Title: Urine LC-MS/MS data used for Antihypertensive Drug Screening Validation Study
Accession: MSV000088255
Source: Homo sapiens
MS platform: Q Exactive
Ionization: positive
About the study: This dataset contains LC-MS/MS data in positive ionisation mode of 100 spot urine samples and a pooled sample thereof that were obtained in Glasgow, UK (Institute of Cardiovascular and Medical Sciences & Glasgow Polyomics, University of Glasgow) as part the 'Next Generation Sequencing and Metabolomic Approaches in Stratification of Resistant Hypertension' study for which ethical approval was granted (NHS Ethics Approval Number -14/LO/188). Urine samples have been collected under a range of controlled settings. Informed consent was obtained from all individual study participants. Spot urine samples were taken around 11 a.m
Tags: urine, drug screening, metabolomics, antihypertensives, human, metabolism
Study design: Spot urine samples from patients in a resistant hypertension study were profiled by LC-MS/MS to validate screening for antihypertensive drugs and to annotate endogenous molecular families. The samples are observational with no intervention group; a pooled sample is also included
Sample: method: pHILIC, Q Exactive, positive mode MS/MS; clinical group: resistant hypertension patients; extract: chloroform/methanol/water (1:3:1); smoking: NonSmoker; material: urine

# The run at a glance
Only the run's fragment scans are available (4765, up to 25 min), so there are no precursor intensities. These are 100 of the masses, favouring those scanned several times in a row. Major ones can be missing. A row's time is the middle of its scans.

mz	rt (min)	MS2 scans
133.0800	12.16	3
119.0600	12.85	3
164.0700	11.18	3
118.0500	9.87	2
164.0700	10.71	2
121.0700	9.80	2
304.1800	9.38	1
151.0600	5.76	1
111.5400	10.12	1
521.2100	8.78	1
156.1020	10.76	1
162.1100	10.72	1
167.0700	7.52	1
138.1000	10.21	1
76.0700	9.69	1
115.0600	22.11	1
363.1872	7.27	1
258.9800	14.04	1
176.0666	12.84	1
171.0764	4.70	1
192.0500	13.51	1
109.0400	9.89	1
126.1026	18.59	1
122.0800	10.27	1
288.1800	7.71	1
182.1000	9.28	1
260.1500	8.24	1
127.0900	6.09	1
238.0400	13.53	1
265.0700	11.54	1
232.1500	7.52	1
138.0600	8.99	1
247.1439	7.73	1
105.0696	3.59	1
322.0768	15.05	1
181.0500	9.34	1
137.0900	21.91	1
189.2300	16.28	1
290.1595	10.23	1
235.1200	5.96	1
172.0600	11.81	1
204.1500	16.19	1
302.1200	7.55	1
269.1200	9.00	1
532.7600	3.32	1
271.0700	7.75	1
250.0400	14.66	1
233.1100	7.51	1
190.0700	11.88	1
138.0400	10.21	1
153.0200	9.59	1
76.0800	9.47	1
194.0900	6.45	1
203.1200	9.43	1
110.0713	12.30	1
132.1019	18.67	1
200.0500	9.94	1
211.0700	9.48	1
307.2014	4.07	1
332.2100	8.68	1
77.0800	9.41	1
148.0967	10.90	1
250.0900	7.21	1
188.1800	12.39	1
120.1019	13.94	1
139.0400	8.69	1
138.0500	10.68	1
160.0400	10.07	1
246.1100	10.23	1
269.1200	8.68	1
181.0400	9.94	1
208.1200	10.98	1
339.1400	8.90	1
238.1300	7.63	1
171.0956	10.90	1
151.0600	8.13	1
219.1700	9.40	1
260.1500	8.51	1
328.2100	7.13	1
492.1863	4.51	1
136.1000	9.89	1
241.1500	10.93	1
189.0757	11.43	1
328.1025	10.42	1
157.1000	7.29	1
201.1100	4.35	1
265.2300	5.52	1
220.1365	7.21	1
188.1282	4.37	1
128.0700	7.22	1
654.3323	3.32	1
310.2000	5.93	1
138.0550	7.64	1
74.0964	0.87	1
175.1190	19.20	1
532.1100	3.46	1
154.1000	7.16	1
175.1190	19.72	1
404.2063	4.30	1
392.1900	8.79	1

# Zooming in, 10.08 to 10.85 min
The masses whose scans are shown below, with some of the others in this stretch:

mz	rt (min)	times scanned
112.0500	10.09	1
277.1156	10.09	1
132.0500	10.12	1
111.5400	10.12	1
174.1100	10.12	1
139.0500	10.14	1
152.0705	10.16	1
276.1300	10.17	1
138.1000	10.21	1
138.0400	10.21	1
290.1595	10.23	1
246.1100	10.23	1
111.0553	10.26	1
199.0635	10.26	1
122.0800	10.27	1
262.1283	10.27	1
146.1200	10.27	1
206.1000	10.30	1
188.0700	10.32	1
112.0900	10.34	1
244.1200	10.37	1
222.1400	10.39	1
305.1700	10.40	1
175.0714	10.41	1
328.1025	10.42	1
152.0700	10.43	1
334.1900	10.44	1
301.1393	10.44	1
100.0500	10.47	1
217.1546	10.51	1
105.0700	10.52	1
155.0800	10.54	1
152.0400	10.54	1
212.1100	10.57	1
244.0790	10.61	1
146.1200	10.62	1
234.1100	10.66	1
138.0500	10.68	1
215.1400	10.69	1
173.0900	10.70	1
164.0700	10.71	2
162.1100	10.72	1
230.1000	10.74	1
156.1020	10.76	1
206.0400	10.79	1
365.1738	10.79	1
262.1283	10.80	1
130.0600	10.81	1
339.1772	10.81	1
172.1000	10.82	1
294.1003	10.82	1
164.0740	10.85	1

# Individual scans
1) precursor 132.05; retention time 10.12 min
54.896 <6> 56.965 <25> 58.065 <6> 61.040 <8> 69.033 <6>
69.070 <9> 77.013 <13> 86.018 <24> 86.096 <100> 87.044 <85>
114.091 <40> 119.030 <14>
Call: Low-mass fragments fit 58.065 C3H8N+. No formula scored well. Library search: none.

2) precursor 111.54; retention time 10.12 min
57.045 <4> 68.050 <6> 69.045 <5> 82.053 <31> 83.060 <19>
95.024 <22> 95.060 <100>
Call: No formula scored well. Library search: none.

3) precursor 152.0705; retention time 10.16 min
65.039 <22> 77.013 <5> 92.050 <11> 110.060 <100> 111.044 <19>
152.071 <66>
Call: [M+H]+ of Acetaminophen (C8H9NO2); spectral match. CC(=O)Nc1ccc(O)cc1 Could also be 2-Acetamidophenol (CC(=O)Nc1ccccc1O).
Assigned peaks: 65.039 C5H5+ loss of C3H5NO2; 92.050 C6H6N+ loss of C2H4O2; 110.060 C6H8NO+ loss of C2H2O; 111.044 C6H7O2+ loss of C2H3N; 152.071 precursor

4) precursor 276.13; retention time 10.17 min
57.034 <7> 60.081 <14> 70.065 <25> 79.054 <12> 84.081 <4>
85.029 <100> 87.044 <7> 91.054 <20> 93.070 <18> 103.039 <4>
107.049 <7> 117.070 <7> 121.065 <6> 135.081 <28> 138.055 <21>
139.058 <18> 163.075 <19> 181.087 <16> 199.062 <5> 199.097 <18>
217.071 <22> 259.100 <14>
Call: Low-mass fragments fit 121.065 C8H9O+, 107.049 C7H7O+, 93.070 C7H9+, 91.054 C7H7+, 87.044 C4H7O2+, 70.065 C4H8N+, 60.081 C3H10N+, 57.034 C3H5O+. Possible markers: 91.054 (benzyl or tropylium), 70.065 (proline immonium). No formula scored well. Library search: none.

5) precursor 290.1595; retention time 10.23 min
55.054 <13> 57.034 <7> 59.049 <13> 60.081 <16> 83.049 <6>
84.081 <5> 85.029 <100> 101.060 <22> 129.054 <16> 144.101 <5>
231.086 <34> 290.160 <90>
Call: CAR 6:1;O2, C13H23NO6, [M+H]+ (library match).
Assigned peaks: 55.054 C4H7+; 57.034 C3H5O+; 59.049 C3H7O+; 60.081 C3H10N+; 83.049 C5H7O+; 85.029 C4H5O2+; 101.060 C5H9O2+; 129.054 C6H9O3+; 144.101 C7H14NO2+; 231.086 C10H15O6+ loss of C3H9N; 290.160 precursor

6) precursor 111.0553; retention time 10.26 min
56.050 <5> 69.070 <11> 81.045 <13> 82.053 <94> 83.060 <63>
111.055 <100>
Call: Low-mass fragments fit 83.060 C4H7N2+, 81.045 C4H5N2+. No formula scored well. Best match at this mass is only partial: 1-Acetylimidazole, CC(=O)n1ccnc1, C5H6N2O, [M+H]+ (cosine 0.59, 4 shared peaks).

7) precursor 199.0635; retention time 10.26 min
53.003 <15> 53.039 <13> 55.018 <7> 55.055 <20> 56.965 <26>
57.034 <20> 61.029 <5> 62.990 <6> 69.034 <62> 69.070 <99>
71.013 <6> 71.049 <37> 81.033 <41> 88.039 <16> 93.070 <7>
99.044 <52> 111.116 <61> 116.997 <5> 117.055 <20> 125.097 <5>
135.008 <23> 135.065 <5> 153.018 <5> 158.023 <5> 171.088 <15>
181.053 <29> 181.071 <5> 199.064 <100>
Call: Low-mass fragments fit 93.070 C7H9+, 81.033 C5H5O+, 71.049 C4H7O+, 69.070 C5H9+, 69.034 C4H5O+, 61.029 C2H5O2+, 57.034 C3H5O+, 55.055 C4H7+, 55.018 C3H3O+, 53.039 C4H5+. No formula scored well. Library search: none.

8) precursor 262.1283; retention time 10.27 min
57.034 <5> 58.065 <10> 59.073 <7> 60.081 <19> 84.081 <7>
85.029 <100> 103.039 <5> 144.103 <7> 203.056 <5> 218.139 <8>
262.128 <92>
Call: CAR 4:1;O2, C11H19NO6, [M+H]+; acylcarnitine by its class-specific fragments.
Assigned peaks: 57.034 C3H5O+; 58.065 C3H8N+; 60.081 C3H10N+; 84.081 C5H10N+; 85.029 C4H5O2+; 103.039 C4H7O3+; 144.103 C7H14NO2+; 203.056 C8H11O6+ loss of C3H9N; 218.139 C10H20NO4+ loss of CO2; 262.128 precursor

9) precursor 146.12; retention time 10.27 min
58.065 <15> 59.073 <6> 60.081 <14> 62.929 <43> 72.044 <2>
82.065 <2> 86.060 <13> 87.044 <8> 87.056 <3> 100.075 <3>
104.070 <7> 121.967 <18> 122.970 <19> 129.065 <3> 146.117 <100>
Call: No formula scored well. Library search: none.

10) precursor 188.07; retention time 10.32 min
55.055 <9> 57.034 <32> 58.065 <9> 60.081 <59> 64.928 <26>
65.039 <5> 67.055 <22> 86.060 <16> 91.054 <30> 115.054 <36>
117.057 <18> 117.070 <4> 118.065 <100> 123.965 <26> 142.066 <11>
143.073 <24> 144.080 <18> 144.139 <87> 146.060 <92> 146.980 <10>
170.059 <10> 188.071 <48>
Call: Low-mass fragments fit 142.066 C10H8N+, 118.065 C8H8N+, 115.054 C9H7+, 91.054 C7H7+, 67.055 C5H7+, 60.081 C3H10N+, 58.065 C3H8N+, 57.034 C3H5O+, 55.055 C4H7+. Possible markers: 91.054 (benzyl or tropylium). No formula scored well. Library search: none.

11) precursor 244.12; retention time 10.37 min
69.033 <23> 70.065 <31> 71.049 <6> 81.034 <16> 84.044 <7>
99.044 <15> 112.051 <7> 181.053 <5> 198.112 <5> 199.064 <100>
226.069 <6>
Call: Low-mass fragments fit 112.051 C4H6N3O+, 84.044 C4H6NO+, 81.034 C5H5O+, 71.049 C4H7O+, 70.065 C4H8N+, 69.033 C4H5O+. Possible markers: 70.065 (proline immonium). No formula scored well. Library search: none.

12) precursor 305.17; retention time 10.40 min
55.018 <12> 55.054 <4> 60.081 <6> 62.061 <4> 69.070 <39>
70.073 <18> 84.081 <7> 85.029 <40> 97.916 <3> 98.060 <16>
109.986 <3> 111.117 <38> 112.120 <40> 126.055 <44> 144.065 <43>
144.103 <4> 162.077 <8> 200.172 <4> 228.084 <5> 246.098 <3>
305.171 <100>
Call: Low-mass fragments fit 144.065 C6H10NO3+, 126.055 C6H8NO2+, 111.117 C8H15+, 98.060 C5H8NO+, 85.029 C4H5O2+, 84.081 C5H10N+, 69.070 C5H9+, 62.061 C2H8NO+, 60.081 C3H10N+, 55.054 C4H7+, 55.018 C3H3O+. Possible markers: 85.029 (the acylcarnitine marker), 84.081 (lysine or pipecolate immonium). No formula scored well. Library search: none.

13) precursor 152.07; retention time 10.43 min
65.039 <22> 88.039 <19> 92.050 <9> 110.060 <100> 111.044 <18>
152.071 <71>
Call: [M+H]+, C8H9NO2, CC(=O)Nc1ccc(O)cc1, Acetaminophen [level 2] Ambiguous: 2-Acetamidophenol (CC(=O)Nc1ccccc1O) fits too.
Assigned peaks: 65.039 C5H5+ loss of C3H5NO2; 92.050 C6H6N+ loss of C2H4O2; 110.060 C6H8NO+ loss of C2H2O; 111.044 C6H7O2+ loss of C2H3N; 152.071 precursor

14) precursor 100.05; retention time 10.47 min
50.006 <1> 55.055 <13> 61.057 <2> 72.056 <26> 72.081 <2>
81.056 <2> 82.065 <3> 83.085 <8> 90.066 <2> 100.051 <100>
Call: Low-mass fragments fit 72.056 C2H6N3+. No formula scored well. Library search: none.

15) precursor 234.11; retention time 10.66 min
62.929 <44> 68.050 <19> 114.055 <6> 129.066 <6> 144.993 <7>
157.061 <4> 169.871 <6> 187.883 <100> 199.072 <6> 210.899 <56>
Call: Low-mass fragments fit 129.066 C5H9N2O2+, 114.055 C5H8NO2+, 68.050 C4H6N+. No formula scored well. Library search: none.

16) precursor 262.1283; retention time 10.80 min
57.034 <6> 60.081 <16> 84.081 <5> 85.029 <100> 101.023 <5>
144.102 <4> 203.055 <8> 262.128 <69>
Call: Lipid CAR 4:1;O2 (C11H19NO6, [M+H]+), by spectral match.
Assigned peaks: 57.034 C3H5O+; 60.081 C3H10N+; 85.029 C4H5O2+; 101.023 C4H5O3+; 144.102 C7H14NO2+; 203.055 C8H11O6+ loss of C3H9N; 262.128 precursor

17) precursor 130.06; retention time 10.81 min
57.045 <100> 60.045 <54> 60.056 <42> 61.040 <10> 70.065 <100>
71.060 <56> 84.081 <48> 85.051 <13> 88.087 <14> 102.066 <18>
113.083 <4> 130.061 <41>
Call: Low-mass fragments fit 102.066 C3H8N3O+, 71.060 C3H7N2+, 60.045 C2H6NO+, 57.045 C2H5N2+. No formula scored well. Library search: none.

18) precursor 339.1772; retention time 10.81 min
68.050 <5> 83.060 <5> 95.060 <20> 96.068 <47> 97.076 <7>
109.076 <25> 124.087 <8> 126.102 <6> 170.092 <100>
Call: The ion at 170.092 would be the monomer if this is a proton-bound dimer. Low-mass fragments fit 170.092 C7H12N3O2+, 126.102 C6H12N3+, 124.087 C6H10N3+, 109.076 C6H9N2+, 97.076 C5H9N2+, 95.060 C5H7N2+. No formula scored well. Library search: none.

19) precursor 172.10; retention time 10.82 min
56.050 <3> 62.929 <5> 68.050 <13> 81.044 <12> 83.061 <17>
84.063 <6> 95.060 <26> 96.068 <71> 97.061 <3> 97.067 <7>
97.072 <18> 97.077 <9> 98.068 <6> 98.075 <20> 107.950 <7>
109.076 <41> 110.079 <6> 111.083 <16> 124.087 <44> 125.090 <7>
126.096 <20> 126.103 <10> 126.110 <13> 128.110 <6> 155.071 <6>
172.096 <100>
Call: No formula scored well. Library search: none.

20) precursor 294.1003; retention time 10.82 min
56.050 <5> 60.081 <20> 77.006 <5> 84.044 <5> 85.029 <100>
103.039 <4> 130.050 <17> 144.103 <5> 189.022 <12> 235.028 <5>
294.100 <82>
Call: Low-mass fragments fit 130.050 C5H8NO3+, 85.029 C4H5O2+, 84.044 C4H6NO+, 60.081 C3H10N+, 56.050 C3H6N+. Possible markers: 85.029 (the acylcarnitine marker). No formula scored well. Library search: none.

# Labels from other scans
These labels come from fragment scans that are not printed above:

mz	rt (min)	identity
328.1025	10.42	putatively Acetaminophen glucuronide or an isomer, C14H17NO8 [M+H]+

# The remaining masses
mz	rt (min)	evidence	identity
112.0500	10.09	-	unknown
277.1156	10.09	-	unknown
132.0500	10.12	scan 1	unknown
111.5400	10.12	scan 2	unknown
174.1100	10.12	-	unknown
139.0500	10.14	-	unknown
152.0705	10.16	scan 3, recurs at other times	putatively Acetaminophen or an isomer, C8H9NO2 [M+H]+ (perhaps background, or a peak's tail)
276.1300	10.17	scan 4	unknown
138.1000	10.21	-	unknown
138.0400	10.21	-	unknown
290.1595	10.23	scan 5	putatively CAR 6:1;O2, C13H23NO6 [M+H]+
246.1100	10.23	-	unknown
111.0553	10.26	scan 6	unknown
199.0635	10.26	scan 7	unknown
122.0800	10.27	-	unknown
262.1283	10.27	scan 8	CAR 4:1;O2, C11H19NO6 [M+H]+
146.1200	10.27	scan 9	unknown
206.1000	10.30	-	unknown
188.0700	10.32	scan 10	unknown
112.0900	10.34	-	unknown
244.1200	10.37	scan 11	unknown
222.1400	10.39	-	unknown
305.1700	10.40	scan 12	unknown
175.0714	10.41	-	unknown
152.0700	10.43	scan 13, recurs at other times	putatively Acetaminophen or an isomer, C8H9NO2 [M+H]+ (perhaps background, or a peak's tail)
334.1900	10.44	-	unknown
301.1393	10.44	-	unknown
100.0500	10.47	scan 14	unknown
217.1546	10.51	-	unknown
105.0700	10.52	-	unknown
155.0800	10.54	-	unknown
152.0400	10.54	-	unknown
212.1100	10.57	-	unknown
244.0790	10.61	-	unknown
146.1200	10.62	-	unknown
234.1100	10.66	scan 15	unknown
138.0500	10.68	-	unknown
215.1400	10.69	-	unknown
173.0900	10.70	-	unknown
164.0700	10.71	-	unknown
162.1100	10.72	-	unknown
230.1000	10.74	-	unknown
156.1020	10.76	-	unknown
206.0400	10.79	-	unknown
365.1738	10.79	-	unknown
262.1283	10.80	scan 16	putatively CAR 4:1;O2, C11H19NO6 [M+H]+
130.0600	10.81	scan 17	unknown
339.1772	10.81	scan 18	unknown
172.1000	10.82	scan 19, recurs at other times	unknown (perhaps background, or a peak's tail)
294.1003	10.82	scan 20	unknown
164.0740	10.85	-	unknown